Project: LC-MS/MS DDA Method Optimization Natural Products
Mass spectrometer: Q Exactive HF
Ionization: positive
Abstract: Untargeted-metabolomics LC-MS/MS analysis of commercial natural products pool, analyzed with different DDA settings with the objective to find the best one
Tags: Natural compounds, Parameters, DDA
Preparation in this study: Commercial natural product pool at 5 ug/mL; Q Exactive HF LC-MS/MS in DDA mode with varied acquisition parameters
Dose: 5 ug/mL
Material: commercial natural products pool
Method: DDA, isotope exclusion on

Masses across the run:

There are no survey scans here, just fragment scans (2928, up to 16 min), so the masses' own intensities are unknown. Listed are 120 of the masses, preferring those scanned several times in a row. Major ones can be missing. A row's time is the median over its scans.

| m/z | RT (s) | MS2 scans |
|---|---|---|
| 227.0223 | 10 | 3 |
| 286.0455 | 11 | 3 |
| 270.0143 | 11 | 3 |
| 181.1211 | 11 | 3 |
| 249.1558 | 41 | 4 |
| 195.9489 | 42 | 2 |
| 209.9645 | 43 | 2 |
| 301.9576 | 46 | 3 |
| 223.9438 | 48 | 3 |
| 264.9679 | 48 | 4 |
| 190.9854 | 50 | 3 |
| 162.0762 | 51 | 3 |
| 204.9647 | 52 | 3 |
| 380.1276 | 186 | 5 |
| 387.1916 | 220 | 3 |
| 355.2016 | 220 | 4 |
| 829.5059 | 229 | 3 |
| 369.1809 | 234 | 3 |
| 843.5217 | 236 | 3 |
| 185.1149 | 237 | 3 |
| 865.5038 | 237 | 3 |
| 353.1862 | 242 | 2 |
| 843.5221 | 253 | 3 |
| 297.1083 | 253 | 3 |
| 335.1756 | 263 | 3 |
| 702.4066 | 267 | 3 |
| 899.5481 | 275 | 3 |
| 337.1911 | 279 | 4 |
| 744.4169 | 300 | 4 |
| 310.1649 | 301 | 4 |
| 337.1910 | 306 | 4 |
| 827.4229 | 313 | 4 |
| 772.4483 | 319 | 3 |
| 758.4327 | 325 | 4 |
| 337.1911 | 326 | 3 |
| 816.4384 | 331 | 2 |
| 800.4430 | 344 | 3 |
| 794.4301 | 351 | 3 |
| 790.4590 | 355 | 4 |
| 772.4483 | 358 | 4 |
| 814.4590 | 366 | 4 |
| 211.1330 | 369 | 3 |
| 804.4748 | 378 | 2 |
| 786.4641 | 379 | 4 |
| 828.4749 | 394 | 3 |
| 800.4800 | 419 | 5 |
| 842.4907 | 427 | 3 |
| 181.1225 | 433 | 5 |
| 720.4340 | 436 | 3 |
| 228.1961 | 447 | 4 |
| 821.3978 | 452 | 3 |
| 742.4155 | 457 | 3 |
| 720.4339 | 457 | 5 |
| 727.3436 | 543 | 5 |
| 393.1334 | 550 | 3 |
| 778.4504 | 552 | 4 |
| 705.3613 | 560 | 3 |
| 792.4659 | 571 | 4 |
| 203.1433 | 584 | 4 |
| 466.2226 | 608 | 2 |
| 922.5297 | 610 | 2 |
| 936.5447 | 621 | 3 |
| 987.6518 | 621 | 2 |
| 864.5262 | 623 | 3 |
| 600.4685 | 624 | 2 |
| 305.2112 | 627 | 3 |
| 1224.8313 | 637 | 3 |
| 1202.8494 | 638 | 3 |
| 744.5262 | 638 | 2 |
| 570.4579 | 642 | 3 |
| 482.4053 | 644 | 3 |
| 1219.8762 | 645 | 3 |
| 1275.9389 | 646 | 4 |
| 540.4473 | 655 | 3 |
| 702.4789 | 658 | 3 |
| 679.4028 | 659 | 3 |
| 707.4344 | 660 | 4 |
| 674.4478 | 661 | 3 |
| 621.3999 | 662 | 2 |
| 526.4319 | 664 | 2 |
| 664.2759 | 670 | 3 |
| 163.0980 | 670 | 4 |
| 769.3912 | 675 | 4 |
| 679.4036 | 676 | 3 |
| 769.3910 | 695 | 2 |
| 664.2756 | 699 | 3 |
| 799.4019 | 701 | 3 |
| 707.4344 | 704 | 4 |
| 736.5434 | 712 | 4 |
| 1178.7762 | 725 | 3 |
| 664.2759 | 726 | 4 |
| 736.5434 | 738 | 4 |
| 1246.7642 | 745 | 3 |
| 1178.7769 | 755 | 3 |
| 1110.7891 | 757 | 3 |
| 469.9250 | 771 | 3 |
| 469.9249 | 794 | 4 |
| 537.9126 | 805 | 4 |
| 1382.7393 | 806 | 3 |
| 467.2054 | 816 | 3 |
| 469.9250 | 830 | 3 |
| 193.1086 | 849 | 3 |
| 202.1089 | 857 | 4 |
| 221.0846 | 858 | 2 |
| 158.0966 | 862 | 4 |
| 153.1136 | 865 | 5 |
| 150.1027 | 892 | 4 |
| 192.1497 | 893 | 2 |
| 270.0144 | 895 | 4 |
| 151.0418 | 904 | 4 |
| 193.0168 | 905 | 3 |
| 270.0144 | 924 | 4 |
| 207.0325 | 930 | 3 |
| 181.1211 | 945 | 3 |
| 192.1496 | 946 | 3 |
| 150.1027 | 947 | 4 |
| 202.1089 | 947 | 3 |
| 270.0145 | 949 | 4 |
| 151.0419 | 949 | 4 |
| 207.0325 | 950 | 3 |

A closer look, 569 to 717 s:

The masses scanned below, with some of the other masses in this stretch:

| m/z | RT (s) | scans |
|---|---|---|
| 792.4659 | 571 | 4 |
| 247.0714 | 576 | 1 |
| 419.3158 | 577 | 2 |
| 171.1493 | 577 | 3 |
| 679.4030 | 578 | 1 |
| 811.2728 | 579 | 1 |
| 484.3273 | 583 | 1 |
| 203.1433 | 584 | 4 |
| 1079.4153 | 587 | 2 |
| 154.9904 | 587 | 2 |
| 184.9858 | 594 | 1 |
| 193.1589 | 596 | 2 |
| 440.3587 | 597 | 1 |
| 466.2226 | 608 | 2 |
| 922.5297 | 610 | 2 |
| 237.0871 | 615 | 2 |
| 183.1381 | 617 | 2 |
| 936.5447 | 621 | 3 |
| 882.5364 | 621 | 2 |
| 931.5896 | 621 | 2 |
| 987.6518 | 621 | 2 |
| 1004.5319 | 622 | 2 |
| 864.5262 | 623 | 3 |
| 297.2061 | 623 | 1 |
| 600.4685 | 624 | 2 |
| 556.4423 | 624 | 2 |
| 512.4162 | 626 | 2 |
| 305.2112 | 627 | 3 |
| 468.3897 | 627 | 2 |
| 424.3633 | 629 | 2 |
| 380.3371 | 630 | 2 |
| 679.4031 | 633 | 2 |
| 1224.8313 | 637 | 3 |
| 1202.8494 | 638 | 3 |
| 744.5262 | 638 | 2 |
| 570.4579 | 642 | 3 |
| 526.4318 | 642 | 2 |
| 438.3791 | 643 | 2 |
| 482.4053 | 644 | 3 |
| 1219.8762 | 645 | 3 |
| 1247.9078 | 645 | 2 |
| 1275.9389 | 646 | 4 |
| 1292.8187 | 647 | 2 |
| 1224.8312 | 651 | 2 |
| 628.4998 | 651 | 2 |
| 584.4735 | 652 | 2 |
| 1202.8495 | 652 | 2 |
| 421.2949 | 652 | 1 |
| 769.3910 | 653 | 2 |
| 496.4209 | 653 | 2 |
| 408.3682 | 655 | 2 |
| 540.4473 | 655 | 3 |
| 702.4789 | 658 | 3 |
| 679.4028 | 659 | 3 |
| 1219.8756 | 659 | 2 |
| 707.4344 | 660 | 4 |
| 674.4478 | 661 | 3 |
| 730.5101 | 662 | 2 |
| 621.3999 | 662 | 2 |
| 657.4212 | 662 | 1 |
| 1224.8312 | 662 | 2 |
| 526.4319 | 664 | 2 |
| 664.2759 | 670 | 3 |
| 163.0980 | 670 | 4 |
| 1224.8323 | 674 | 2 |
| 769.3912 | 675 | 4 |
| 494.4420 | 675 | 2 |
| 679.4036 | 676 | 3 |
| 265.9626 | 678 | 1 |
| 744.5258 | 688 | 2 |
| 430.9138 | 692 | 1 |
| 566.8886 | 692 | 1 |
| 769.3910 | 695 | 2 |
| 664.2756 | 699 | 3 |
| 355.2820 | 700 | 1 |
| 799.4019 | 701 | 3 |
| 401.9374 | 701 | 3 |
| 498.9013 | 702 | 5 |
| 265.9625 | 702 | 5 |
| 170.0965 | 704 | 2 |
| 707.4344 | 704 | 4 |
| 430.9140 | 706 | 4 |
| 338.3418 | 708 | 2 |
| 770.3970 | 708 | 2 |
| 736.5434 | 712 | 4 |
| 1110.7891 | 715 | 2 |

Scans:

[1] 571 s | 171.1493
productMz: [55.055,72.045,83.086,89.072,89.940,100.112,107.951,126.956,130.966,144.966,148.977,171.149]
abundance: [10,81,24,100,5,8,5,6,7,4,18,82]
Ion C9H19N2O+, likely [M+H]+ of C9H18N2O; structure open.
Candidates for C9H18N2O [M+H]+, with the chance of each: 0.15 3-Cyclohexyl-1,1-dimethylurea, CN(C)C(=O)NC1CCCCC1; 0.85 other
Peaks: 171.149: C9H19N2O+ (precursor); 100.112: C6H14N+ (C3H5NO lost); 89.072: C3H9N2O+ (C6H10 lost); 83.086: C6H11+ (C3H8N2O lost); 72.045: C3H6NO+ (C6H13N lost); 55.055: C4H7+

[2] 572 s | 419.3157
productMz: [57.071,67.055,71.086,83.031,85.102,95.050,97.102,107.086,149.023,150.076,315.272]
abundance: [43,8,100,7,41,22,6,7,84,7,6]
Ion C26H43O4+, likely [M+H]+ of C26H42O4; structure open. Likely class: Benzene and substituted derivatives.
Peaks: 149.023: C8H5O3+; 107.086: C8H11+; 97.102: C7H13+; 95.050: C6H7O+; 85.102: C6H13+; 71.086: C5H11+; 67.055: C5H7+; 57.071: C4H9+

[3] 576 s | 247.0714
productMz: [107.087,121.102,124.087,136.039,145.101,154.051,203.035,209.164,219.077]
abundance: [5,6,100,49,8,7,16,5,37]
Ion formula probably C12H11N2O4+. This ion alone may not settle the call.
Peaks: 219.077: C11H11N2O3+ (CO lost); 203.035: C11H7O4+ (CH4N2 lost); 154.051: C7H8NO3+ (C5H3NO lost); 136.039: C7H6NO2+

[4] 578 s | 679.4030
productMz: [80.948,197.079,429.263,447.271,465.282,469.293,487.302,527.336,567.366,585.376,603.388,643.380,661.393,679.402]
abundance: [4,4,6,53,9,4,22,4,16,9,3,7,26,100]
Tentatively Monensin B, COC(C(C)C(=O)O)C(C)C1OC2(CCC(C)(C3CCC(C)(C4OC(C5OC(O)(CO)C(C)CC5C)CC4C)O3)O2)CC(O)C1C or a related isomer (C35H60O11, [M+Na]+). Likely class: Fatty Acyls.
Candidates for C35H60O11 [M+Na]+, with the chance of each: 0.25 Monensin B, COC(C(C)C(=O)O)C(C)C1OC2(CCC(C)(C3CCC(C)(C4OC(C5OC(O)(CO)C(C)CC5C)CC4C)O3)O2)CC(O)C1C; 0.75 other
Peaks: 679.402: C35H60NaO11+ (precursor); 661.393: C35H58NaO10+ (H2O lost); 585.376: C33H54NaO7+ (C2H6O4 lost); 469.293: C27H42NaO5+; 465.282: C24H42NaO7+; 447.271: C24H40NaO6+; 429.263: C24H38NaO5+; 197.079: C8H14NaO4+

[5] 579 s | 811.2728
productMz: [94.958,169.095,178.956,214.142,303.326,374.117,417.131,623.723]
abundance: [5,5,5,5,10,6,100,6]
Ion formula probably C46H44NaO12+.
Peaks: 417.131: C23H22NaO6+

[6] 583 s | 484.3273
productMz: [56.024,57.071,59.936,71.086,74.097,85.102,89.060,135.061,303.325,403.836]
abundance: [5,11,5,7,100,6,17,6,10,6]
By mass alone: 89.060 C4H9O2+, 85.102 C6H13+, 71.086 C5H11+. Commonly read as 89.060 (polyethylene glycol unit), though other structures fit.

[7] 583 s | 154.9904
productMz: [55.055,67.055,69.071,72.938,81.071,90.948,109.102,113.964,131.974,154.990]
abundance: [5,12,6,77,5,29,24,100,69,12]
Likely inorganic or metal-containing ion.

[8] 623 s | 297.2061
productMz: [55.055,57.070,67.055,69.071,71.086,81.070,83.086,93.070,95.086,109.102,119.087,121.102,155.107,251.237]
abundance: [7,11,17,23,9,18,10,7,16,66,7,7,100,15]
Ion formula probably C17H29O4+.
Peaks: 155.107: C9H15O2+; 121.102: C9H13+; 109.102: C8H13+; 95.086: C7H11+; 93.070: C7H9+; 83.086: C6H11+; 81.070: C6H9+; 71.086: C5H11+; 69.071: C5H9+; 67.055: C5H7+; 57.070: C4H9+; 55.055: C4H7+

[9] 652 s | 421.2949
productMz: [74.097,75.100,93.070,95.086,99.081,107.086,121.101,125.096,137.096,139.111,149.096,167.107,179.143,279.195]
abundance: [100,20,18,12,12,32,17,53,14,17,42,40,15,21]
Ion formula probably C25H41O5+. This scan alone may not settle the call.
Peaks: 279.195: C17H27O3+; 179.143: C12H19O+; 167.107: C10H15O2+; 149.096: C10H13O+; 139.111: C9H15O+; 137.096: C9H13O+; 125.096: C8H13O+; 121.101: C9H13+; 107.086: C8H11+; 99.081: C6H11O+; 95.086: C7H11+; 93.070: C7H9+

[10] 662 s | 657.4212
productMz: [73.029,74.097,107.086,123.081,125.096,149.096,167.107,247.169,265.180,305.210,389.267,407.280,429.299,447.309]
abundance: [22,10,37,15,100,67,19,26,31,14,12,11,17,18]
Tentatively Monensin B, COC(C(C)C(=O)O)C(C)C1OC2(CCC(C)(C3CCC(C)(C4OC(C5OC(O)(CO)C(C)CC5C)CC4C)O3)O2)CC(O)C1C or a related isomer (C35H60O11, [M+H]+).
Candidates for C35H60O11 [M+H]+, with the chance of each: 0.28 Monensin B, COC(C(C)C(=O)O)C(C)C1OC2(CCC(C)(C3CCC(C)(C4OC(C5OC(O)(CO)C(C)CC5C)CC4C)O3)O2)CC(O)C1C; 0.03 CCC1(C2OC(C3OC(O)(CO)C(C)CC3C)CC2C)CCC(C2(C)CCC3(CC(O)C(C)C(C(C)C(O)C(C)C(=O)O)O3)O2)O1; 0.69 other
Peaks: 407.280: C24H39O5+; 265.180: C16H25O3+; 247.169: C16H23O2+; 167.107: C10H15O2+; 149.096: C10H13O+; 125.096: C8H13O+; 123.081: C8H11O+; 107.086: C8H11+; 73.029: C3H5O2+

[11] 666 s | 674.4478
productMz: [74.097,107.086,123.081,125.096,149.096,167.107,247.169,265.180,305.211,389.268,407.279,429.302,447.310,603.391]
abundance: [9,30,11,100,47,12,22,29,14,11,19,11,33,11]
Appears at about the same time as scan 10, and the two masses fit one molecule, C35H60O11, as [M+H]+ there and [M+NH4]+ here. Tentatively Monensin B, COC(C(C)C(=O)O)C(C)C1OC2(CCC(C)(C3CCC(C)(C4OC(C5OC(O)(CO)C(C)CC5C)CC4C)O3)O2)CC(O)C1C or a related isomer (C35H60O11, [M+NH4]+). Likely class: Fatty Acyls.
Candidates for C35H60O11 [M+NH4]+, with the chance of each: 0.42 Monensin B, COC(C(C)C(=O)O)C(C)C1OC2(CCC(C)(C3CCC(C)(C4OC(C5OC(O)(CO)C(C)CC5C)CC4C)O3)O2)CC(O)C1C; 0.05 CCC1(C2OC(C3OC(O)(CO)C(C)CC3C)CC2C)CCC(C2(C)CCC3(CC(O)C(C)C(C(C)C(O)C(C)C(=O)O)O3)O2)O1; 0.53 other
Peaks: 603.391: C35H55O8+; 407.279: C24H39O5+; 305.211: C19H29O3+; 265.180: C16H25O3+; 247.169: C16H23O2+; 167.107: C10H15O2+; 149.096: C10H13O+; 125.096: C8H13O+; 123.081: C8H11O+; 107.086: C8H11+

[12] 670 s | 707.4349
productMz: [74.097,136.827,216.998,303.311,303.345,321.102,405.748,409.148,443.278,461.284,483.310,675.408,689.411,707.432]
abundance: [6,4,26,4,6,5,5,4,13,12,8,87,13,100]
Ion C37H64NaO11+, likely [M+Na]+ of C37H64O11; structure open. Likely class: Fatty Acyls. This scan alone may not settle the call.
Candidates for C37H64O11 [M+Na]+, with the chance of each: 0.21 CCC1(C2OC(C3OC(O)(CO)C(C)CC3C)CC2C)CCC(C2(C)CCC3(CC(O)C(C)C(C(C)C(OC)C(C)C(=O)OC)O3)O2)O1; 0.05 CCC(C(=O)O)C(OC)C(C)C1OC2(CCC(C)(C3CCC(CC)(C4OC(C5OC(O)(CO)C(C)CC5C)CC4C)O3)O2)CC(O)C1C; 0.04 CCC1(C2OC(C3OC(CO)(OC)C(C)CC3C)CC2C)CCC(C2(C)CCC3(CC(O)C(C)C(C(C)C(OC)C(C)C(=O)O)O3)O2)O1; 0.04 CCC1(C2OC(C3OC(O)(CO)C(C)CC3C)CC2C)CCC(C2(C)CCC3(CC(OC)C(C)C(C(C)C(OC)C(C)C(=O)O)O3)O2)O1; 0.04 CCC1(C2OC(C3OC(O)(CO)C(C)CC3C)CC2C)CCC(C2(C)CCC3(CC(O)C(C)C(C(C)C(CCCC(=O)O)OC)O3)O2)O1; 0.62 other
Peaks: 707.432: C37H64NaO11+ (precursor); 675.408: C36H60NaO10+ (CH4O lost); 483.310: C28H44NaO5+; 443.278: C25H40NaO5+; 409.148: C18H26NaO9+; 216.998: C7H5O8+

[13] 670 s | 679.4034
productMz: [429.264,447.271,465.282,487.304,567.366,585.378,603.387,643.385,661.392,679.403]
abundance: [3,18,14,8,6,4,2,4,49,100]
Tentatively Monensin B, COC(C(C)C(=O)O)C(C)C1OC2(CCC(C)(C3CCC(C)(C4OC(C5OC(O)(CO)C(C)CC5C)CC4C)O3)O2)CC(O)C1C or a related isomer (C35H60O11, [M+Na]+). Likely class: Fatty Acyls.
Candidates for C35H60O11 [M+Na]+, with the chance of each: 0.43 Monensin B, COC(C(C)C(=O)O)C(C)C1OC2(CCC(C)(C3CCC(C)(C4OC(C5OC(O)(CO)C(C)CC5C)CC4C)O3)O2)CC(O)C1C; 0.57 other
Peaks: 679.403: C35H60NaO11+ (precursor); 661.392: C35H58NaO10+ (H2O lost); 603.387: C33H56NaO8+ (C2H4O3 lost); 487.304: C27H44NaO6+; 465.282: C24H42NaO7+; 447.271: C24H40NaO6+

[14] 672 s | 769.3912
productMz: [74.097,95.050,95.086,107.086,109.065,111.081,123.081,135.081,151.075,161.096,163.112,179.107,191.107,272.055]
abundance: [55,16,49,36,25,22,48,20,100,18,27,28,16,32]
Ion C41H57N2O12+, likely [M+H]+ of C41H56N2O12; structure open.
Candidates for C41H56N2O12 [M+H]+, with the chance of each: 0.29 CCN(CC)C(=O)COc1cc2c(O)c3c(O)c(C)c4c(c13)C(=O)C(C)(OC=CC(OC)C(C)C(O)C(C)C(O)C(C)C(O)C(C)C=CC=C(C)C(=O)N2)O4; 0.07 CCCNCc1c2c(O)c3c(O)c(C)c4c(c3c1O)C(=O)C(C)(OC=CC(OC)C(C)C(OC(C)=O)C(C)C(O)C(C)C(O)C(C)C=CC=C(C)C(=O)N2)O4; 0.64 other
Peaks: 272.055: C14H10NO5+; 191.107: C12H15O2+; 179.107: C11H15O2+; 163.112: C11H15O+; 161.096: C11H13O+; 151.075: C9H11O2+; 135.081: C9H11O+; 123.081: C8H11O+; 111.081: C7H11O+; 109.065: C7H9O+; 107.086: C8H11+; 95.086: C7H11+; 95.050: C6H7O+; 74.097: C4H12N+

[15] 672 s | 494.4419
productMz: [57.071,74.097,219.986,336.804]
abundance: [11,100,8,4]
Ion formula probably C27H60NO6+. This scan alone may not settle the call.
Peaks: 57.071: C4H9+

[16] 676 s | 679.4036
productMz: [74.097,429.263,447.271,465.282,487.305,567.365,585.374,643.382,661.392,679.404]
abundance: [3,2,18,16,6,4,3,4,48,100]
Tentatively Monensin B, COC(C(C)C(=O)O)C(C)C1OC2(CCC(C)(C3CCC(C)(C4OC(C5OC(O)(CO)C(C)CC5C)CC4C)O3)O2)CC(O)C1C or a related isomer (C35H60O11, [M+Na]+).
Candidates for C35H60O11 [M+Na]+, with the chance of each: 0.43 Monensin B, COC(C(C)C(=O)O)C(C)C1OC2(CCC(C)(C3CCC(C)(C4OC(C5OC(O)(CO)C(C)CC5C)CC4C)O3)O2)CC(O)C1C; 0.57 other
Peaks: 679.404: C35H60NaO11+ (precursor); 661.392: C35H58NaO10+ (H2O lost); 487.305: C27H44NaO6+; 465.282: C24H42NaO7+; 447.271: C24H40NaO6+; 429.263: C24H38NaO5+

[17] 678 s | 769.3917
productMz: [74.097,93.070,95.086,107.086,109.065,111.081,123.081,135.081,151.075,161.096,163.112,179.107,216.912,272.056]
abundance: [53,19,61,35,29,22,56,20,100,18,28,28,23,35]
Ion C41H57N2O12+, likely [M+H]+ of C41H56N2O12; structure open.
Candidates for C41H56N2O12 [M+H]+, with the chance of each: 0.29 CCN(CC)C(=O)COc1cc2c(O)c3c(O)c(C)c4c(c13)C(=O)C(C)(OC=CC(OC)C(C)C(O)C(C)C(O)C(C)C(O)C(C)C=CC=C(C)C(=O)N2)O4; 0.07 CCCNCc1c2c(O)c3c(O)c(C)c4c(c3c1O)C(=O)C(C)(OC=CC(OC)C(C)C(OC(C)=O)C(C)C(O)C(C)C(O)C(C)C=CC=C(C)C(=O)N2)O4; 0.64 other
Peaks: 272.056: C14H10NO5+; 179.107: C11H15O2+; 163.112: C11H15O+; 161.096: C11H13O+; 151.075: C9H11O2+; 135.081: C9H11O+; 123.081: C8H11O+; 111.081: C7H11O+; 109.065: C7H9O+; 107.086: C8H11+; 95.086: C7H11+; 93.070: C7H9+; 74.097: C4H12N+

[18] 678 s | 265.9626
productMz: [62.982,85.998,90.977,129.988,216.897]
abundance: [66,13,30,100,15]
Likely inorganic or metal-containing ion.

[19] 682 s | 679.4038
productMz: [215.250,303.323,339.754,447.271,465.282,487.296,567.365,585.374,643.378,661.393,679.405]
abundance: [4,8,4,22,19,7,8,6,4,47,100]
Tentatively Monensin B, COC(C(C)C(=O)O)C(C)C1OC2(CCC(C)(C3CCC(C)(C4OC(C5OC(O)(CO)C(C)CC5C)CC4C)O3)O2)CC(O)C1C or a related isomer (C35H60O11, [M+Na]+). Likely class: Fatty Acyls.
Candidates for C35H60O11 [M+Na]+, with the chance of each: 0.43 Monensin B, COC(C(C)C(=O)O)C(C)C1OC2(CCC(C)(C3CCC(C)(C4OC(C5OC(O)(CO)C(C)CC5C)CC4C)O3)O2)CC(O)C1C; 0.57 other
Peaks: 679.405: C35H60NaO11+ (precursor); 661.393: C35H58NaO10+ (H2O lost); 465.282: C24H42NaO7+

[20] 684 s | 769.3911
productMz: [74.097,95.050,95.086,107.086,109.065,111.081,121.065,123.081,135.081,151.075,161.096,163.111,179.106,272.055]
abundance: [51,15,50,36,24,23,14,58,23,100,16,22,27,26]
Ion C41H57N2O12+, likely [M+H]+ of C41H56N2O12; structure open.
Candidates for C41H56N2O12 [M+H]+, with the chance of each: 0.29 CCN(CC)C(=O)COc1cc2c(O)c3c(O)c(C)c4c(c13)C(=O)C(C)(OC=CC(OC)C(C)C(O)C(C)C(O)C(C)C(O)C(C)C=CC=C(C)C(=O)N2)O4; 0.07 CCCNCc1c2c(O)c3c(O)c(C)c4c(c3c1O)C(=O)C(C)(OC=CC(OC)C(C)C(OC(C)=O)C(C)C(O)C(C)C(O)C(C)C=CC=C(C)C(=O)N2)O4; 0.64 other
Peaks: 272.055: C14H10NO5+; 179.106: C11H15O2+; 163.111: C11H15O+; 161.096: C11H13O+; 151.075: C9H11O2+; 135.081: C9H11O+; 123.081: C8H11O+; 121.065: C8H9O+; 111.081: C7H11O+; 109.065: C7H9O+; 107.086: C8H11+; 95.086: C7H11+; 95.050: C6H7O+; 74.097: C4H12N+

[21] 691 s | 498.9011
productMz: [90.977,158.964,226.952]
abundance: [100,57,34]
Likely salt cluster ion.

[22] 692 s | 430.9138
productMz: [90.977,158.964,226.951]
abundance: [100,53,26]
Likely salt cluster ion.

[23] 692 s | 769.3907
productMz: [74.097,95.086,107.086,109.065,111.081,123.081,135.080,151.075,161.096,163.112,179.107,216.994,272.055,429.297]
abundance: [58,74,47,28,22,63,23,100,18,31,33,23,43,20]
Ion C41H57N2O12+, likely [M+H]+ of C41H56N2O12; structure open.
Candidates for C41H56N2O12 [M+H]+, with the chance of each: 0.29 CCN(CC)C(=O)COc1cc2c(O)c3c(O)c(C)c4c(c13)C(=O)C(C)(OC=CC(OC)C(C)C(O)C(C)C(O)C(C)C(O)C(C)C=CC=C(C)C(=O)N2)O4; 0.07 CCCNCc1c2c(O)c3c(O)c(C)c4c(c3c1O)C(=O)C(C)(OC=CC(OC)C(C)C(OC(C)=O)C(C)C(O)C(C)C(O)C(C)C=CC=C(C)C(=O)N2)O4; 0.64 other
Peaks: 429.297: C22H41N2O6+; 272.055: C14H10NO5+; 216.994: C2H5N2O10+; 179.107: C11H15O2+; 163.112: C11H15O+; 161.096: C11H13O+; 151.075: C9H11O2+; 135.080: C9H11O+; 123.081: C8H11O+; 111.081: C7H11O+; 109.065: C7H9O+; 107.086: C8H11+; 95.086: C7H11+; 74.097: C4H12N+

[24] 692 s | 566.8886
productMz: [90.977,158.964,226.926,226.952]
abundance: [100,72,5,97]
Likely salt cluster ion.

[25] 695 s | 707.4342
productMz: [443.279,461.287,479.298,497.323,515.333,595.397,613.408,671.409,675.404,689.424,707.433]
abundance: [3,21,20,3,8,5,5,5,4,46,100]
Tentatively CCC1(C2CCC(CC)(C3OC(C4OC(O)(CO)C(C)CC4C)CC3C)O2)CCC2(CC(O)C(C)C(C(C)C(OC)C(C)C(=O)O)O2)O1 or a related isomer (C37H64O11, [M+Na]+). Likely class: Fatty Acyls.
Candidates for C37H64O11 [M+Na]+, with the chance of each: 0.17 CCC1(C2CCC(CC)(C3OC(C4OC(O)(CO)C(C)CC4C)CC3C)O2)CCC2(CC(O)C(C)C(C(C)C(OC)C(C)C(=O)O)O2)O1; 0.06 Kijimicin, CCC(O)C1(C)CC(C)C(O)(C2CC(C)C(C3(C)CCC(C4CCC5(O4)OC(C(C)C(OC)C(C)C(=O)O)C(C)C(OC)C5C)O3)O2)O1; 0.06 CCC1(C2OC(C3OC(O)(CO)C(C)CC3C)CC2C)CCC(C2(C)CCC3(CC(O)C(C)C(C(C)C(CCCC(=O)O)OC)O3)O2)O1; 0.05 CCC(C(=O)O)C(OC)C(C)C1OC2(CCC(C)(C3CCC(CC)(C4OC(C5OC(O)(CO)C(C)CC5C)CC4C)O3)O2)CC(O)C1C; 0.66 other
Peaks: 707.433: C37H64NaO11+ (precursor); 689.424: C37H62NaO10+ (H2O lost); 613.408: C35H58NaO7+ (C2H6O4 lost); 515.333: C29H48NaO6+; 479.298: C25H44NaO7+; 461.287: C25H42NaO6+

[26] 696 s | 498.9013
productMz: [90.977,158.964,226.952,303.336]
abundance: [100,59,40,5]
Likely salt cluster ion.

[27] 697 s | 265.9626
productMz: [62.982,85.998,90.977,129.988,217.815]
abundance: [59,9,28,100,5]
Likely inorganic or metal-containing ion.

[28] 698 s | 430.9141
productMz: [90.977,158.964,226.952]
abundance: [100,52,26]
Likely salt cluster ion.

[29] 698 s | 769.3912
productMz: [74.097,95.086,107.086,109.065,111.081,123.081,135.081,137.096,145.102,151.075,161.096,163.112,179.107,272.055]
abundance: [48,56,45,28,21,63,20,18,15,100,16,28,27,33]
Ion C41H57N2O12+, likely [M+H]+ of C41H56N2O12; structure open.
Candidates for C41H56N2O12 [M+H]+, with the chance of each: 0.29 CCN(CC)C(=O)COc1cc2c(O)c3c(O)c(C)c4c(c13)C(=O)C(C)(OC=CC(OC)C(C)C(O)C(C)C(O)C(C)C(O)C(C)C=CC=C(C)C(=O)N2)O4; 0.07 CCCNCc1c2c(O)c3c(O)c(C)c4c(c3c1O)C(=O)C(C)(OC=CC(OC)C(C)C(OC(C)=O)C(C)C(O)C(C)C(O)C(C)C=CC=C(C)C(=O)N2)O4; 0.64 other
Peaks: 272.055: C14H10NO5+; 179.107: C11H15O2+; 163.112: C11H15O+; 161.096: C11H13O+; 151.075: C9H11O2+; 145.102: C11H13+; 137.096: C9H13O+; 135.081: C9H11O+; 123.081: C8H11O+; 111.081: C7H11O+; 109.065: C7H9O+; 107.086: C8H11+; 95.086: C7H11+; 74.097: C4H12N+

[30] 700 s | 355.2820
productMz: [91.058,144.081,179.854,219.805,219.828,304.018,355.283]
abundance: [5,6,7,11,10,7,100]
Likely siloxane background ion. This scan alone may not settle the call.

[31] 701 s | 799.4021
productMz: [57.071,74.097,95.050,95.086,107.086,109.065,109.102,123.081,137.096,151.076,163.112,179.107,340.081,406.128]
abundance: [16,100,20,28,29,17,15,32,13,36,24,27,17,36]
Ion formula probably C42H59N2O13+.
Peaks: 406.128: C23H20NO6+; 340.081: C18H14NO6+; 179.107: C11H15O2+; 163.112: C11H15O+; 151.076: C9H11O2+; 137.096: C9H13O+; 123.081: C8H11O+; 109.102: C8H13+; 109.065: C7H9O+; 107.086: C8H11+; 95.086: C7H11+; 95.050: C6H7O+; 74.097: C4H12N+; 57.071: C4H9+

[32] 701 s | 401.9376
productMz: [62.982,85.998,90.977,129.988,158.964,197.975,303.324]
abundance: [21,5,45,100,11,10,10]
Likely inorganic or metal-containing ion.

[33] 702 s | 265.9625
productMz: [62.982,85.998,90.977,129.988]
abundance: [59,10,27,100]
Likely inorganic or metal-containing ion.

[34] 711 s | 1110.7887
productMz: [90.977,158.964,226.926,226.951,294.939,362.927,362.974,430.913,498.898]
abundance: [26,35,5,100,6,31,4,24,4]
Likely salt cluster ion.

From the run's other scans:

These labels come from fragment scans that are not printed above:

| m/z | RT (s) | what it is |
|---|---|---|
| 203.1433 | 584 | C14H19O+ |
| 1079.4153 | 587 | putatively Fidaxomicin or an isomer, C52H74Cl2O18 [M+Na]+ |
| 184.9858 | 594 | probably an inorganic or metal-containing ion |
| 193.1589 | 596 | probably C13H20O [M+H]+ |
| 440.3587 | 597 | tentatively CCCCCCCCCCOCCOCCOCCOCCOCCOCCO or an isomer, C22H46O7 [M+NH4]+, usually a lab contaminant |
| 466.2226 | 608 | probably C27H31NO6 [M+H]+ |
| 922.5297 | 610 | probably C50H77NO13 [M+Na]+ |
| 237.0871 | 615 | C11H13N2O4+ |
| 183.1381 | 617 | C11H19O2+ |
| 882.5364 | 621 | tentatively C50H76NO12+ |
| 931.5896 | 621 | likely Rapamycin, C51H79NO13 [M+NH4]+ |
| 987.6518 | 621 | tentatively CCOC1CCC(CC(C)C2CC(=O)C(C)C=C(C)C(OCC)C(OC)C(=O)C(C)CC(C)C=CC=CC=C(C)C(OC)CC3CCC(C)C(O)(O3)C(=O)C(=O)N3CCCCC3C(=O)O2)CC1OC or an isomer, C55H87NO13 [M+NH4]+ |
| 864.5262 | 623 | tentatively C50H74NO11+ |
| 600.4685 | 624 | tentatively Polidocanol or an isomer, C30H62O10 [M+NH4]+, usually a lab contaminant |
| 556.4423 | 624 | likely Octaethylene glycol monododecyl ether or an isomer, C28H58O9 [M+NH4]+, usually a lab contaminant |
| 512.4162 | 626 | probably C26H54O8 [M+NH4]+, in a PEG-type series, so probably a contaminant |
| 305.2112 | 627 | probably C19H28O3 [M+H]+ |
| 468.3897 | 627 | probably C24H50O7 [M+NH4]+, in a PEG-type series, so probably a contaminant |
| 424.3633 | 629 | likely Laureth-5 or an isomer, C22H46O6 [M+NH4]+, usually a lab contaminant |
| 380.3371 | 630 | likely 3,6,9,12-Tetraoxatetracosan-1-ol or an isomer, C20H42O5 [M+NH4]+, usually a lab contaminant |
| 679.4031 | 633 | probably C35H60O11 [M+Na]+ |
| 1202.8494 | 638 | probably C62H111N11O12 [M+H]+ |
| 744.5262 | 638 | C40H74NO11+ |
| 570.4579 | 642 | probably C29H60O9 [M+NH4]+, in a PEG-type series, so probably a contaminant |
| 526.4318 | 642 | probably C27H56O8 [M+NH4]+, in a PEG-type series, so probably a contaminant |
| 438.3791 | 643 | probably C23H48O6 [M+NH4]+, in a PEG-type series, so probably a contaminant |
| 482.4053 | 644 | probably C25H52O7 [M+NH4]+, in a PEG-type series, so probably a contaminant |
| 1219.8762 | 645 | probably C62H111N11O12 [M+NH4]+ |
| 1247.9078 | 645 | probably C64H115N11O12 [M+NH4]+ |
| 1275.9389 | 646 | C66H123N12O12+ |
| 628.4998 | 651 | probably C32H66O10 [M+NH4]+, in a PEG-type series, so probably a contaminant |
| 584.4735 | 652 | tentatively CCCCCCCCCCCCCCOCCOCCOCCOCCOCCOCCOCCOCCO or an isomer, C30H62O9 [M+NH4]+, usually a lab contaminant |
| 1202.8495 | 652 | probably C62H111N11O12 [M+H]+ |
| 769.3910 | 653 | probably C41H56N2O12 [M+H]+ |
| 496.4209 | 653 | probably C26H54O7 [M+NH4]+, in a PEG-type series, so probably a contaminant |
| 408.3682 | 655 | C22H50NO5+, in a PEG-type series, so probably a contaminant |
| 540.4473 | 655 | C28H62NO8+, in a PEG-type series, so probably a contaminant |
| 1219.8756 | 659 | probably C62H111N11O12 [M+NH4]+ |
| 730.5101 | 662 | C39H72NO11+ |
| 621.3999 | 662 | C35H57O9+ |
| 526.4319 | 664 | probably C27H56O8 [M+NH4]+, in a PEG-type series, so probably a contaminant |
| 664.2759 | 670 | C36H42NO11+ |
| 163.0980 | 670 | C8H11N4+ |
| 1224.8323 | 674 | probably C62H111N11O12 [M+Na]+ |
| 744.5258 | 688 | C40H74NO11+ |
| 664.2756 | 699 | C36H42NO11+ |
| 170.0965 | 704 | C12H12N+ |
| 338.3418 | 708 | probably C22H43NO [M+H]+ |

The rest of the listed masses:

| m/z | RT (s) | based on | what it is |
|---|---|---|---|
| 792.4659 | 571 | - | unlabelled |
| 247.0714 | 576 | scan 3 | tentatively C12H11N2O4+ |
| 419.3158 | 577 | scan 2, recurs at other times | probably C26H42O4 [M+H]+ (perhaps background, or a peak's tail) |
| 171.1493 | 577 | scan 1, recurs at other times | probably C9H18N2O [M+H]+ (perhaps background, or a peak's tail) |
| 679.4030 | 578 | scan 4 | tentatively Monensin B or an isomer, C35H60O11 [M+Na]+ |
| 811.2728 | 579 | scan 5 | tentatively C46H44NaO12+ |
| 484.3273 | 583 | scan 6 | unlabelled |
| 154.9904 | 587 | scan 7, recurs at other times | probably an inorganic or metal-containing ion (perhaps background, or a peak's tail) |
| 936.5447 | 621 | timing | probably [M+Na]+ of the molecule that gives 931.5896 (likely Rapamycin) |
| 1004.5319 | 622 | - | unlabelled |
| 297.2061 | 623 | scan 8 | tentatively C17H29O4+ |
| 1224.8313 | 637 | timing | probably [M+Na]+ of the molecule that gives 1202.8494 (C62H111N11O12) |
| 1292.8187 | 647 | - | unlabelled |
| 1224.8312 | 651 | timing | probably [M+Na]+ of the molecule that gives 1202.8495 (C62H111N11O12) |
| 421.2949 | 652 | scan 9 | tentatively C25H41O5+ |
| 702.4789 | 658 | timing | probably [M+NH4]+ of the molecule that gives 707.4344 (C37H64O11) |
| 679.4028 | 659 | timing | probably [M+Na]+ of the molecule that gives 657.4212 (tentatively Monensin B or an isomer) |
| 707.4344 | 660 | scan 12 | probably C37H64O11 [M+Na]+ |
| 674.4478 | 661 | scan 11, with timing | probably [M+NH4]+ of the molecule that gives 657.4212 (tentatively Monensin B or an isomer) |
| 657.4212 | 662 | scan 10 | tentatively Monensin B or an isomer, C35H60O11 [M+H]+ |
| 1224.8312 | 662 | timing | probably [M+Na]+ of the molecule that gives 1219.8756 (C62H111N11O12) |
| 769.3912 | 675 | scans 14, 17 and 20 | probably C41H56N2O12 [M+H]+ |
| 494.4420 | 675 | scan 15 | tentatively C27H60NO6+ |
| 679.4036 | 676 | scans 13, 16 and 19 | tentatively Monensin B or an isomer, C35H60O11 [M+Na]+ |
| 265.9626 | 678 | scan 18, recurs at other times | probably an inorganic or metal-containing ion (perhaps background, or a peak's tail) |
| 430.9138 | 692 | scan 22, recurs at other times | probably a salt cluster ion (perhaps background, or a peak's tail) |
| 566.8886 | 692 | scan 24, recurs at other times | probably a salt cluster ion (perhaps background, or a peak's tail) |
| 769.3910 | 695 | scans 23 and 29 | probably C41H56N2O12 [M+H]+ |
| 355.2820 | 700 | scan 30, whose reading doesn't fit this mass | unlabelled |
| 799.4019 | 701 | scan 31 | tentatively C42H59N2O13+ |
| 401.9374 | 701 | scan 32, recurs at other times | probably an inorganic or metal-containing ion (perhaps background, or a peak's tail) |
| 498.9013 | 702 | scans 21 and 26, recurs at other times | probably a salt cluster ion (perhaps background, or a peak's tail) |
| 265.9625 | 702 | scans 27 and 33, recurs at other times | probably an inorganic or metal-containing ion (perhaps background, or a peak's tail) |
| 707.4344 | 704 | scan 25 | tentatively CCC1(C2CCC(CC)(C3OC(C4OC(O)(CO)C(C)CC4C)CC3C)O2)CCC2(CC(O)C(C)C(C(C)C(OC)C(C)C(=O)O)O2)O1 or an isomer, C37H64O11 [M+Na]+ |
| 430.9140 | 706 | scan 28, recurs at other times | probably a salt cluster ion (perhaps background, or a peak's tail) |
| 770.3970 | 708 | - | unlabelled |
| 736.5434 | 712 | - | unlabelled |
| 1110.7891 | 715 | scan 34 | probably a salt cluster ion |

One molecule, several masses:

- At 621 s, 2 masses probably come from one molecule, likely Rapamycin (C51H79NO13): 931.5896 [M+NH4]+ and 936.5447 [M+Na]+.
- At 638 s, 2 masses probably come from one molecule, C62H111N11O12: 1202.8494 [M+H]+ and 1224.8313 [M+Na]+.
- At 652 s, 2 masses probably come from one molecule, C62H111N11O12: 1202.8495 [M+H]+ and 1224.8312 [M+Na]+.
- At 659 s, 2 masses probably come from one molecule, C62H111N11O12: 1219.8756 [M+NH4]+ and 1224.8312 [M+Na]+.
- At 660 s, 2 masses probably come from one molecule, C37H64O11: 707.4344 [M+Na]+ and 702.4789 [M+NH4]+.
- At 662 s, 3 masses probably come from one molecule, tentatively Monensin B or an isomer (C35H60O11): 657.4212 [M+H]+, 679.4028 [M+Na]+ and 674.4478 [M+NH4]+.